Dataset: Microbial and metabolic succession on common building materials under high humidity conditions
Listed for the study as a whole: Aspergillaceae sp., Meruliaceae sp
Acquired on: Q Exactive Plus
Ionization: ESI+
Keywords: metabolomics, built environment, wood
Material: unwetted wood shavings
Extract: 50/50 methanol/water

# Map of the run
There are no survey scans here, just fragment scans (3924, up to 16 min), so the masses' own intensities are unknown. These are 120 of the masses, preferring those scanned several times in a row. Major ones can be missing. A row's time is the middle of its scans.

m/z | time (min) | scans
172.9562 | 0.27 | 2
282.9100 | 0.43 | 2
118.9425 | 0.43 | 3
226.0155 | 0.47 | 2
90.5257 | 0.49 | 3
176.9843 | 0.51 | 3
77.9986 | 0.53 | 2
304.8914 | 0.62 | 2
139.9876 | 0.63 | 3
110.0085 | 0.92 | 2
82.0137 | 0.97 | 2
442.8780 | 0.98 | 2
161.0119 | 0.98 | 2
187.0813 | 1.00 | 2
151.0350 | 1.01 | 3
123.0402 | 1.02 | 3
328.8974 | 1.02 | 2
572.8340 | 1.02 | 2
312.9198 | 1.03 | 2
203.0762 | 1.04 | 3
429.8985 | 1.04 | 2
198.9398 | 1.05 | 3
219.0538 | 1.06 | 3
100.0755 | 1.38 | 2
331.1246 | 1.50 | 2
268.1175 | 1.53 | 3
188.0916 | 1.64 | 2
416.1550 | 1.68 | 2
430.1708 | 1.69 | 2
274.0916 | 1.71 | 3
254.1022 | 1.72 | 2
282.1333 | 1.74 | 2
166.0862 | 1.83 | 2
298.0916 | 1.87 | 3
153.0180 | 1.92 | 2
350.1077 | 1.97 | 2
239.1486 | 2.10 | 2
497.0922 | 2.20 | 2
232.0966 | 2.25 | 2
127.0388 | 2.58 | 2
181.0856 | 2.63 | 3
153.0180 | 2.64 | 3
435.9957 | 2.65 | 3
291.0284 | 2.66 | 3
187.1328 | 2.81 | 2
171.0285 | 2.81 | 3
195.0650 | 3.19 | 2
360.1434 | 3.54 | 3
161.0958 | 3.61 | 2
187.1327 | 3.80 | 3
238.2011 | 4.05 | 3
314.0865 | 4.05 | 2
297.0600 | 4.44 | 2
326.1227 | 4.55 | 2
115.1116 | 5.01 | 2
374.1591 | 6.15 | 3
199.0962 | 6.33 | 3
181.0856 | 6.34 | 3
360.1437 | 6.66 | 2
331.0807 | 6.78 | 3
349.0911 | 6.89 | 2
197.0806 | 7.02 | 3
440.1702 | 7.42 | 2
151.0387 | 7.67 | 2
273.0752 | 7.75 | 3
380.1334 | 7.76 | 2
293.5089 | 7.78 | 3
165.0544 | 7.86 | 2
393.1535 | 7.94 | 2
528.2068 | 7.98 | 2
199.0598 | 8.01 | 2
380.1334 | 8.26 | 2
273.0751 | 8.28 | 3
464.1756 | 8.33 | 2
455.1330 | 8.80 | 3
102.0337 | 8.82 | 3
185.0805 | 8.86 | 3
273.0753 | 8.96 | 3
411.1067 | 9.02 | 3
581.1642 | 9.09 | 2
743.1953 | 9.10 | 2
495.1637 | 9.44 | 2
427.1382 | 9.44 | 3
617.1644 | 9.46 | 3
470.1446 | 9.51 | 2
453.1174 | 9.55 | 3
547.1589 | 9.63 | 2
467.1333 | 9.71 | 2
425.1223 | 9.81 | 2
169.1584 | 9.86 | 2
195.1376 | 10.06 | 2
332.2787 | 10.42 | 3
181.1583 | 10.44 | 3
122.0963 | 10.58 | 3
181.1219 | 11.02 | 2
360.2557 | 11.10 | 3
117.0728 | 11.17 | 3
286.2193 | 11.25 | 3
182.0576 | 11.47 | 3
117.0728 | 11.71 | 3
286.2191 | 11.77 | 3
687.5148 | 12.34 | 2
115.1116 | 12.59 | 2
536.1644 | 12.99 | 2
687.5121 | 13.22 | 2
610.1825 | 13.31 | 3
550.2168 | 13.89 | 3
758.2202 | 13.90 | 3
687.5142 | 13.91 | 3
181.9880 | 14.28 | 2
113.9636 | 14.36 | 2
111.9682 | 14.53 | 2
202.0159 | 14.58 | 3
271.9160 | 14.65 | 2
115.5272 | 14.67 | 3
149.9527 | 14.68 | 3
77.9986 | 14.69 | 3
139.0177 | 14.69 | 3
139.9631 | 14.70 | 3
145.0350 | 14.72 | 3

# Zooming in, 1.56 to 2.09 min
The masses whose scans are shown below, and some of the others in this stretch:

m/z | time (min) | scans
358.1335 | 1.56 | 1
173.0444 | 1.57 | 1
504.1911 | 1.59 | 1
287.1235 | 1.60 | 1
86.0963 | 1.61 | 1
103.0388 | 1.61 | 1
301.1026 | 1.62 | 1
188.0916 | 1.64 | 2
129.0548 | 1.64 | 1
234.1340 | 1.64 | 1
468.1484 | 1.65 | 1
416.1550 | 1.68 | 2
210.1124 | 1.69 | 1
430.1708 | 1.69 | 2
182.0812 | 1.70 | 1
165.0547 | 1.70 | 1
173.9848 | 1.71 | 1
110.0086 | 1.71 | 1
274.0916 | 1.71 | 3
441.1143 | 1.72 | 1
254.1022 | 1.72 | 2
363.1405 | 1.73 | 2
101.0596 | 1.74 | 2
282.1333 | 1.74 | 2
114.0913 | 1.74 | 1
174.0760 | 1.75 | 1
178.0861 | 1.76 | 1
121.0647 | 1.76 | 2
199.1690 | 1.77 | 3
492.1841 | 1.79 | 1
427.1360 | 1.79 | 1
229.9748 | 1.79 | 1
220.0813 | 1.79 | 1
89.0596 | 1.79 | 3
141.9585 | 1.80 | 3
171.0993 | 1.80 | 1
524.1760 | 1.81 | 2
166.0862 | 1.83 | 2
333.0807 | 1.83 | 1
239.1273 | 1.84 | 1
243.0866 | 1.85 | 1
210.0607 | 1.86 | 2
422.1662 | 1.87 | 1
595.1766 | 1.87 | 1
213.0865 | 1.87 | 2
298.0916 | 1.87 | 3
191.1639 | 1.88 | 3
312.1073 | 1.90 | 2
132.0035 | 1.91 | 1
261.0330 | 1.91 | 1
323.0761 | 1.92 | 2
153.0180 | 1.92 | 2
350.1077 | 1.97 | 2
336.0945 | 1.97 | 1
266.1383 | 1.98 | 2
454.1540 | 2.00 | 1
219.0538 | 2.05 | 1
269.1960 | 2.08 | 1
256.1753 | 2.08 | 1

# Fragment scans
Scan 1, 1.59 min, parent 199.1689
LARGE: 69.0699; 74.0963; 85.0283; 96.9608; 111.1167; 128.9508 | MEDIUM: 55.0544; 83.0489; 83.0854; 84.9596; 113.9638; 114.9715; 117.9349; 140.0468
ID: C12H23O2+; most likely C12H22O2 as [M+H]+. No structure assigned. Estimated probability 0.85.
Peak formulas, by exact mass: 111.1167 = C8H15+ (C4H8O2 lost); 85.0283 = C4H5O2+; 83.0854 = C6H11+; 83.0489 = C5H7O+; 69.0699 = C5H9+; 55.0544 = C4H7+

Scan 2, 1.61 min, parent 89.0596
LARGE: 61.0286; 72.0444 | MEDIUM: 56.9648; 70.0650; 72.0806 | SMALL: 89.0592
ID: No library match. No confident formula. Losses from the precursor: C2H4 to 61.0286. Small ions: 61.0286 C2H5O2+.

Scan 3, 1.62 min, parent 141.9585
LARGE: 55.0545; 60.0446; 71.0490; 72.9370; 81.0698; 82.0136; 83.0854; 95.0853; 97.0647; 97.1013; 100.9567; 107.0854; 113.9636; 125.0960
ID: Likely iron adduct ion: FeC3H4NO2+. Estimated probability 0.97.

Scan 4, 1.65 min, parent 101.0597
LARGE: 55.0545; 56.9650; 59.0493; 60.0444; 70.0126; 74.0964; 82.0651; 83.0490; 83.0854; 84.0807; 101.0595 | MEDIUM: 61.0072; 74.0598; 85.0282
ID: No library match. No confident formula. Losses from the precursor: H2O to 83.0490, C2H2O to 59.0493, CH2O2 to 55.0545. Small ions: 85.0282 C4H5O2+, 83.0490 C5H7O+, 60.0444 C2H6NO+, 59.0493 C3H7O+, 55.0545 C4H7+.

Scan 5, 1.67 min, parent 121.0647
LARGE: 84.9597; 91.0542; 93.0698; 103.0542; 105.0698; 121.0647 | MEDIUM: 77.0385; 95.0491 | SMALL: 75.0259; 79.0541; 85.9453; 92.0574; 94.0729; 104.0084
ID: The ion is C8H9O+. Estimated probability 1.00.
Peak formulas, by exact mass: 121.0647 = precursor; 103.0542 = C8H7+ (H2O lost); 95.0491 = C6H7O+ (C2H2 lost); 93.0698 = C7H9+ (CO lost); 91.0542 = C7H7+ (CH2O lost); 79.0541 = C6H7+ (C2H2O lost); 77.0385 = C6H5+ (C2H4O lost)

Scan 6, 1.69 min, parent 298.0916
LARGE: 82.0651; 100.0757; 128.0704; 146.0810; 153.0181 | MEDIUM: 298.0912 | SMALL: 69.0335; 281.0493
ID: C13H16NO7+; most likely C13H15NO7 as [M+H]+. No structure assigned. Estimated probability 0.86.
Peak formulas, by exact mass: 298.0912 = precursor; 153.0181 = C7H5O4+; 146.0810 = C6H12NO3+; 128.0704 = C6H10NO2+; 100.0757 = C5H10NO+; 82.0651 = C5H8N+

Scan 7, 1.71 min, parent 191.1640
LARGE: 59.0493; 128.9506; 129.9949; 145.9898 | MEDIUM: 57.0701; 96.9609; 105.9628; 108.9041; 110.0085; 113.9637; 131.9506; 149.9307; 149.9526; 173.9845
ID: The ion is C10H23O3+. This scan alone may not settle the call. Some main peaks are unassigned, so the spectrum may be mixed.

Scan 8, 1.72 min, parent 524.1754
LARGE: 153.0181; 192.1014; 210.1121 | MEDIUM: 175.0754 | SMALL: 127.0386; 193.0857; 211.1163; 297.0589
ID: Best ion formula, uncertain: C24H30NO12+. Estimated probability 0.69.
Peak formulas, by exact mass: 210.1121 = C11H16NO3+; 192.1014 = C11H14NO2+; 175.0754 = C11H11O2+; 153.0181 = C7H5O4+

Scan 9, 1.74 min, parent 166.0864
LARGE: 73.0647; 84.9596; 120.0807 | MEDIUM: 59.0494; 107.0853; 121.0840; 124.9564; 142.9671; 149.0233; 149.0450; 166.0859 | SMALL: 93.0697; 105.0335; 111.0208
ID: Likely Phenylalanine, NC(Cc1ccccc1)C(=O)O (C9H11NO2, [M+H]+). Estimated probability 0.85.
Peak formulas, by exact mass: 166.0859 = precursor; 120.0807 = C8H10N+ phenylalanine immonium; 107.0853 = C8H11+ (CHNO2 lost); 105.0335 = C7H5O+ (C2H7NO lost); 93.0697 = C7H9+ (*Cc1ccccc1); 73.0647 = C4H9O+ (C5H3NO lost); 59.0494 = C3H7O+
Structure candidates for C9H11NO2 [M+H]+, most likely first: Phenylalanine, NC(Cc1ccccc1)C(=O)O: 0.85; none of these: 0.15

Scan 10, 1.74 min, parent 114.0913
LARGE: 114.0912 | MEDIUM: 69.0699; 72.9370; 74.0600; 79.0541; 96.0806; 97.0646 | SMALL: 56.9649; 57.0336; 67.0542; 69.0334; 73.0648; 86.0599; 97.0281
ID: The ion is C6H12NO+. Estimated probability 1.00.
Peak formulas, by exact mass: 114.0912 = precursor; 97.0646 = C6H9O+ (NH3 lost); 96.0806 = C6H10N+ (H2O lost); 86.0599 = C4H8NO+ (C2H4 lost); 79.0541 = C6H7+ (H2O + NH3 lost); 74.0600 = C3H8NO+ (C3H4 lost); 73.0648 = C4H9O+ (C2H3N lost); 69.0699 = C5H9+ (CH3NO lost); 69.0334 = C4H5O+ (C2H7N lost); 67.0542 = C5H7+ (CH5NO lost); 57.0336 = C3H5O+ (C3H7N lost)

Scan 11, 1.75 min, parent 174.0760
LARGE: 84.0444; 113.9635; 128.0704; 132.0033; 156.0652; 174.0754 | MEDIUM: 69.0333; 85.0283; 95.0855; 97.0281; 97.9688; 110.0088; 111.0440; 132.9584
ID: C7H12NO4+; most likely C7H11NO4 as [M+H]+. No structure assigned. Estimated probability 0.85.
Peak formulas, by exact mass: 174.0754 = precursor; 156.0652 = C7H10NO3+ (H2O lost); 128.0704 = C6H10NO2+ (CH2O2 lost); 111.0440 = C6H7O2+ (CH5NO2 lost); 97.0281 = C5H5O2+ (C2H7NO2 lost); 85.0283 = C4H5O2+ (C3H7NO2 lost); 84.0444 = C4H6NO+ (C3H6O3 lost); 69.0333 = C4H5O+

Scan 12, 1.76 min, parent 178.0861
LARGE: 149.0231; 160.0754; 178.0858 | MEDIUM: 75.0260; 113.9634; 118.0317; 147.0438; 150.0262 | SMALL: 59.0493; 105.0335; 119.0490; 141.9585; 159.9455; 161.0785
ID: C10H12NO2+; most likely C10H11NO2 as [M+H]+. No structure assigned.

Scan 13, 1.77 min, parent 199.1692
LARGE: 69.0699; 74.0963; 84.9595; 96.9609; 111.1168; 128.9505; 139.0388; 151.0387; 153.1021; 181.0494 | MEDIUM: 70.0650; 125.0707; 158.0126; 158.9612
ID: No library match. No confident formula. Small ions: 111.1168 C8H15+, 69.0699 C5H9+.

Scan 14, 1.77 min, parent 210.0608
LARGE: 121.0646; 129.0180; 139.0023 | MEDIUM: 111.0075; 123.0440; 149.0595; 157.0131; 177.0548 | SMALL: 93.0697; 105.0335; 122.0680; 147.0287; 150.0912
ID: Best ion formula, uncertain: C6H12NO7+. Some main peaks are unassigned, so the spectrum may be mixed.

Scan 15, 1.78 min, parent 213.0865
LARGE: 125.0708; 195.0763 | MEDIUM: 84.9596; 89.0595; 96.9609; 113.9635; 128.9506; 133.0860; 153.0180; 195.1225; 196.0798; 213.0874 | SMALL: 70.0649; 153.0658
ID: C9H13N2O4+; most likely C9H12N2O4 as [M+H]+. No structure assigned. Estimated probability 0.83.
Peak formulas, by exact mass: 213.0874 = precursor; 195.0763 = C9H11N2O3+ (H2O lost); 153.0180 = C7H5O4+ (C2H8N2 lost); 125.0708 = C6H9N2O+ (C3H4O3 lost); 89.0595 = C4H9O2+

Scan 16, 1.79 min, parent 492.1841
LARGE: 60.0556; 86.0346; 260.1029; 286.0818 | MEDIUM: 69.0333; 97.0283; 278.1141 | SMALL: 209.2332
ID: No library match. No confident formula. Small ions: 97.0283 C5H5O2+, 69.0333 C4H5O+.

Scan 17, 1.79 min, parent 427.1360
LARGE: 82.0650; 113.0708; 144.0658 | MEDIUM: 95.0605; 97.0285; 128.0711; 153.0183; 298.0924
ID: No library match. Ranked ion formulas (unconfirmed): C18H23N2O10+ 0.15; C19H19N6O6+ 0.09. Small ions: 144.0658 C6H10NO3+, 113.0708 C5H9N2O+, 97.0285 C5H5O2+, 95.0605 C5H7N2+, 82.0650 C5H8N+.

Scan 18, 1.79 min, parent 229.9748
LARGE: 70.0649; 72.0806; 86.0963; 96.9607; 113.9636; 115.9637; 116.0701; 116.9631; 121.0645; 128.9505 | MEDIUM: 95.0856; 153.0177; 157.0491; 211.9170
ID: Likely inorganic or metal-containing ion. This scan alone may not settle the call. Estimated probability 0.77.

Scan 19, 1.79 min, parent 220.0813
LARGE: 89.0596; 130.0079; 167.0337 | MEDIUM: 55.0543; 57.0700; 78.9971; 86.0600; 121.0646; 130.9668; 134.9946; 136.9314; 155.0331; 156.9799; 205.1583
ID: The ion is C8H14NO6+. This scan alone may not settle the call. Some main peaks are unassigned, so the spectrum may be mixed.

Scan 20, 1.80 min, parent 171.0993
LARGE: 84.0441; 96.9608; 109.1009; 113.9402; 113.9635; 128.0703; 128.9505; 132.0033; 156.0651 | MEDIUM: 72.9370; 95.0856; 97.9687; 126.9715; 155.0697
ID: Best ion formula, uncertain: C7H16NaO3+. This ion alone may not settle the call. Some main peaks are unassigned, so the spectrum may be mixed.

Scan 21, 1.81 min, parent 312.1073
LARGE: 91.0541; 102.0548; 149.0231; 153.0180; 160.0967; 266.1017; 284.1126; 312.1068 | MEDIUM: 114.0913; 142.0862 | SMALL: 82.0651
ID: The ion is C14H18NO7+. Estimated probability 0.99.
Peak formulas, by exact mass: 312.1068 = precursor; 284.1126 = C13H18NO6+ (CO lost); 266.1017 = C13H16NO5+ (CH2O2 lost); 160.0967 = C7H14NO3+; 153.0180 = C7H5O4+; 149.0231 = C8H5O3+; 142.0862 = C7H12NO2+; 114.0913 = C6H12NO+; 102.0548 = C4H8NO2+; 91.0541 = C7H7+

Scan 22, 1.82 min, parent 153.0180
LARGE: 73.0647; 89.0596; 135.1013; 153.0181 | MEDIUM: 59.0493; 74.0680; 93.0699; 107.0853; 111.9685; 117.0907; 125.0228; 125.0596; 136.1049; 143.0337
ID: Best ion formula, uncertain: C7H5O4+. Some main peaks are unassigned, so the spectrum may be mixed.

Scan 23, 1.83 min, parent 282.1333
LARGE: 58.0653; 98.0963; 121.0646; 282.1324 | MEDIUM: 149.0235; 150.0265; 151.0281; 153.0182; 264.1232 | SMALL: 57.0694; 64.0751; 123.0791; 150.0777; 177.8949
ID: C14H20NO5+; most likely C14H19NO5 as [M+H]+. No structure assigned. Estimated probability 0.77.
Peak formulas, by exact mass: 282.1324 = precursor; 264.1232 = C14H18NO4+ (H2O lost); 153.0182 = C7H5O4+; 149.0235 = C8H5O3+; 121.0646 = C8H9O+; 98.0963 = C6H12N+; 58.0653 = C3H8N+; 57.0694 = C4H9+

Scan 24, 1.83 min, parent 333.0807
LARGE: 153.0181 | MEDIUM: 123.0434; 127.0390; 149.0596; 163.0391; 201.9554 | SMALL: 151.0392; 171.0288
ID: C13H17O10+; most likely C13H16O10 as [M+H]+. No structure assigned. Estimated probability 0.94.
Peak formulas, by exact mass: 163.0391 = C9H7O3+; 153.0181 = C7H5O4+; 149.0596 = C9H9O2+; 127.0390 = C6H7O3+; 123.0434 = C7H7O2+

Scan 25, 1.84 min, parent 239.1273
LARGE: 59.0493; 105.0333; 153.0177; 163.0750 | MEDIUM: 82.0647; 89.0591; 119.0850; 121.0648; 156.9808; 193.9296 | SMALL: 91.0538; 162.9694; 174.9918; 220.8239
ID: C13H19O4+; most likely C13H18O4 as [M+H]+. No structure assigned. Estimated probability 0.94.
Peak formulas, by exact mass: 163.0750 = C10H11O2+ (C3H8O2 lost); 153.0177 = C7H5O4+ (C6H14 lost); 121.0648 = C8H9O+; 119.0850 = C9H11+; 105.0333 = C7H5O+; 91.0538 = C7H7+; 89.0591 = C4H9O2+; 59.0493 = C3H7O+
Structure candidates for C13H18O4 [M+H]+, most likely first: 2-[2-(2-methoxyethoxy)ethoxy]-1-phenylethanone, COCCOCCOCC(=O)c1ccccc1: 0.14; 1-(2-hydroxypropoxy)propan-2-yl benzoate, CC(O)COCC(C)OC(=O)c1ccccc1: 0.09; none of these: 0.77

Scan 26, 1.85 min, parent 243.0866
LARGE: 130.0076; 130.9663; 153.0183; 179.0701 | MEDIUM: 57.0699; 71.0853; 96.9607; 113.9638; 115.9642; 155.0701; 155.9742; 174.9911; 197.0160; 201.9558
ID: Best ion formula, uncertain: C11H15O6+. Estimated probability 0.77.
Peak formulas, by exact mass: 179.0701 = C10H11O3+ (CH2O2 + H2O lost); 155.0701 = C8H11O3+ (C3H4O3 lost); 153.0183 = C7H5O4+ (C4H10O2 lost); 71.0853 = C5H11+; 57.0699 = C4H9+

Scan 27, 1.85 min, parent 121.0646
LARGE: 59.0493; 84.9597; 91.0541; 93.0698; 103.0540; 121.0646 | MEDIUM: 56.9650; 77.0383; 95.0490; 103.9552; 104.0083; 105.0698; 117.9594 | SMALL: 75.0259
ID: The ion is C8H9O+. May be an in-source fragment. Estimated probability 1.00.
Peak formulas, by exact mass: 121.0646 = precursor; 103.0540 = C8H7+ (H2O lost); 95.0490 = C6H7O+ (C2H2 lost); 93.0698 = C7H9+ (CO lost); 91.0541 = C7H7+ (CH2O lost); 77.0383 = C6H5+ (C2H4O lost)

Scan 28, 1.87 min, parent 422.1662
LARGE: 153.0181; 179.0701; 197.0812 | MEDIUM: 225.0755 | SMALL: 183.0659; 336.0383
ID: C17H28NO11+; most likely C17H24O11 as [M+NH4]+. No structure assigned. Estimated probability 0.72.
Peak formulas, by exact mass: 225.0755 = C11H13O5+; 197.0812 = C10H13O4+; 179.0701 = C10H11O3+; 153.0181 = C7H5O4+

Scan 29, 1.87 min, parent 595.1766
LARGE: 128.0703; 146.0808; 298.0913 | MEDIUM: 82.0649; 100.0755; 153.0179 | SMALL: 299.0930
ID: Appears at about the same time as scan 6, and together they fit one molecule, C13H15NO7, as [M+H]+ there and [2M+H]+ here. The ion is then C26H31N2O14+.
Peak formulas, by exact mass: 298.0913 = C13H16NO7+; 153.0179 = C7H5O4+; 146.0808 = C6H12NO3+; 128.0703 = C6H10NO2+; 100.0755 = C5H10NO+; 82.0649 = C5H8N+

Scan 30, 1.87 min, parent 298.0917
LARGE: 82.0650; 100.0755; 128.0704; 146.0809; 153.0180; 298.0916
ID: The ion is C13H16NO7+. Estimated probability 0.99.
Peak formulas, by exact mass: 298.0916 = precursor; 153.0180 = C7H5O4+; 146.0809 = C6H12NO3+; 128.0704 = C6H10NO2+; 100.0755 = C5H10NO+; 82.0650 = C5H8N+

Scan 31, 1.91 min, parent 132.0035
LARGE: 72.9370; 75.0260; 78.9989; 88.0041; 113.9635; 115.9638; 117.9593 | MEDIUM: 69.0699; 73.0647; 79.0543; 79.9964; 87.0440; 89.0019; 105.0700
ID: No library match. No confident formula.

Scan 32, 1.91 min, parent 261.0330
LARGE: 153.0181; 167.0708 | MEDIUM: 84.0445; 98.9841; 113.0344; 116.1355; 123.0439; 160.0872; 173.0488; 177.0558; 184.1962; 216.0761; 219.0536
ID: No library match. No confident formula.

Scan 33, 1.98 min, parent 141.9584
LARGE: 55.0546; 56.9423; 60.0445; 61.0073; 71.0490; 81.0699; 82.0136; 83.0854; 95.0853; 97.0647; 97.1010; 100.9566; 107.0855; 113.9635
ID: Likely iron adduct ion: FeC3H4NO2+. Estimated probability 0.97.

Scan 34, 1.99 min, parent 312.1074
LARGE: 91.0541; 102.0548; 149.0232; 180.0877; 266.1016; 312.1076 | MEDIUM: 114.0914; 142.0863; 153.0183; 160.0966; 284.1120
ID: The ion is C14H18NO7+. Estimated probability 0.99.
Peak formulas, by exact mass: 312.1076 = precursor; 284.1120 = C13H18NO6+ (CO lost); 266.1016 = C13H16NO5+ (CH2O2 lost); 160.0966 = C7H14NO3+; 153.0183 = C7H5O4+; 149.0232 = C8H5O3+; 142.0863 = C7H12NO2+; 114.0914 = C6H12NO+; 102.0548 = C4H8NO2+; 91.0541 = C7H7+

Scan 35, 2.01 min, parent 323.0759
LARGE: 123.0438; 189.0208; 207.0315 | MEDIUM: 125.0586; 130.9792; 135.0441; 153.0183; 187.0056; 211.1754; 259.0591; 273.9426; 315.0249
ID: Best ion formula, uncertain: C15H15O8+. Estimated probability 0.73.
Peak formulas, by exact mass: 259.0591 = C14H11O5+ (CH2O2 + H2O lost); 153.0183 = C7H5O4+; 135.0441 = C8H7O2+; 125.0586 = C7H9O2+; 123.0438 = C7H7O2+
Structure candidates for C15H14O8 [M+H]+, most likely first: Dulcisflavan, Oc1ccc(C2Oc3c(O)c(O)c(O)c(O)c3CC2O)cc1O: 0.15; none of these: 0.85

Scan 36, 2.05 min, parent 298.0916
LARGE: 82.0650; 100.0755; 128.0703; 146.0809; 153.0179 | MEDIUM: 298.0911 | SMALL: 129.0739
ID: C13H16NO7+; most likely C13H15NO7 as [M+H]+. No structure assigned. Estimated probability 0.86.
Peak formulas, by exact mass: 298.0911 = precursor; 153.0179 = C7H5O4+; 146.0809 = C6H12NO3+; 128.0703 = C6H10NO2+; 100.0755 = C5H10NO+; 82.0650 = C5H8N+

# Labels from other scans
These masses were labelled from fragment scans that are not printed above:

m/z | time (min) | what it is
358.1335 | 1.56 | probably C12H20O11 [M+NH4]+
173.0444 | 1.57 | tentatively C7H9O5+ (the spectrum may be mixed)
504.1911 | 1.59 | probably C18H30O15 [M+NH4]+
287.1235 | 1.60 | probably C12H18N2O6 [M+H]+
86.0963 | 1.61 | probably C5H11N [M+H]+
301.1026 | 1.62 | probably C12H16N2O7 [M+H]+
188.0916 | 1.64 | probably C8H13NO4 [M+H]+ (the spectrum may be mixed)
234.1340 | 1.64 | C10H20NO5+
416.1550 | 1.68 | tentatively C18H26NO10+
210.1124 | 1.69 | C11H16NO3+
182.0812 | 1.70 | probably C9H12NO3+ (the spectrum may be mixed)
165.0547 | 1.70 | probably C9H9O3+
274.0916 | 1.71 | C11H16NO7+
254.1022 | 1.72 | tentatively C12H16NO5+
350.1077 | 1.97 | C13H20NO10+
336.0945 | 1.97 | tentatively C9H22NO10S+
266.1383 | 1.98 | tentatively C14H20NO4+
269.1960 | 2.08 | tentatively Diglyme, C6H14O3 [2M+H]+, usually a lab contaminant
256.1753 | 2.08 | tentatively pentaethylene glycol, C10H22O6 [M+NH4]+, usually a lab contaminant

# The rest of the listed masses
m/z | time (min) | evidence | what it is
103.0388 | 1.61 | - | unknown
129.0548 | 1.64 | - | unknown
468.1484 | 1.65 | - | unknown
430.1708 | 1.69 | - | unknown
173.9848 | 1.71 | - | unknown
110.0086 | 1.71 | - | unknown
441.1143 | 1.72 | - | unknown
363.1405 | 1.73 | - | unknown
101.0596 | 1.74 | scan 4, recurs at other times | unknown (perhaps background, or a peak's tail)
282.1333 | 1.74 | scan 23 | probably C14H19NO5 [M+H]+
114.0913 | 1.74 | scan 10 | C6H12NO+
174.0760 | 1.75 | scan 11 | probably C7H11NO4 [M+H]+
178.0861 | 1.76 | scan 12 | probably C10H11NO2 [M+H]+
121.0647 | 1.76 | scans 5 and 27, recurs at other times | C8H9O+ (perhaps background, or a peak's tail)
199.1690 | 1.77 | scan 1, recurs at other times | probably C12H22O2 [M+H]+ (perhaps background, or a peak's tail)
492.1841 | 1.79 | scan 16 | unknown
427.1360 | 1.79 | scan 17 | unknown
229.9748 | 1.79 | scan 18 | probably an inorganic or metal-containing ion
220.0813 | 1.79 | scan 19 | probably C8H14NO6+ (the spectrum may be mixed)
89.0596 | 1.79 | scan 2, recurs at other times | unknown (perhaps background, or a peak's tail)
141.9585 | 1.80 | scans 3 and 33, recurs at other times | probably an iron adduct ion (perhaps background, or a peak's tail)
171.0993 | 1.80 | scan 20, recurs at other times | tentatively C7H16NaO3+ (the spectrum may be mixed) (perhaps background, or a peak's tail)
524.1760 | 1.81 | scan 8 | tentatively C24H30NO12+
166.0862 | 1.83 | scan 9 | likely Phenylalanine, C9H11NO2 [M+H]+
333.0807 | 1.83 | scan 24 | probably C13H16O10 [M+H]+
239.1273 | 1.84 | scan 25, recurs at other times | probably C13H18O4 [M+H]+ (perhaps background, or a peak's tail)
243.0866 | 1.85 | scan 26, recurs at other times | tentatively C11H15O6+ (perhaps background, or a peak's tail)
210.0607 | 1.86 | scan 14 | tentatively C6H12NO7+ (the spectrum may be mixed)
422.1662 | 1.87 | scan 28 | probably C17H24O11 [M+NH4]+
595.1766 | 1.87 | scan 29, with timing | probably [2M+H]+ of the molecule that gives 298.0916 (C13H15NO7)
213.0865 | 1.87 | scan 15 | probably C9H12N2O4 [M+H]+
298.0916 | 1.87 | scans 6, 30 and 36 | probably C13H15NO7 [M+H]+
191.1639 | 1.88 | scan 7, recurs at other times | probably C10H23O3+ (the spectrum may be mixed) (perhaps background, or a peak's tail)
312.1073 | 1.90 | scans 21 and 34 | C14H18NO7+
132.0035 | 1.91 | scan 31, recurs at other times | unknown (perhaps background, or a peak's tail)
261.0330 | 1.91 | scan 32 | unknown
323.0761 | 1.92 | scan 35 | tentatively C15H15O8+
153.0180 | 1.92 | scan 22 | tentatively C7H5O4+ (the spectrum may be mixed)
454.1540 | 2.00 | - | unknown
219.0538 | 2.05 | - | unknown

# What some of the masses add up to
- At 1.87 min, 2 masses probably come from one molecule, C13H15NO7: 298.0916 [M+H]+ and 595.1766 [2M+H]+.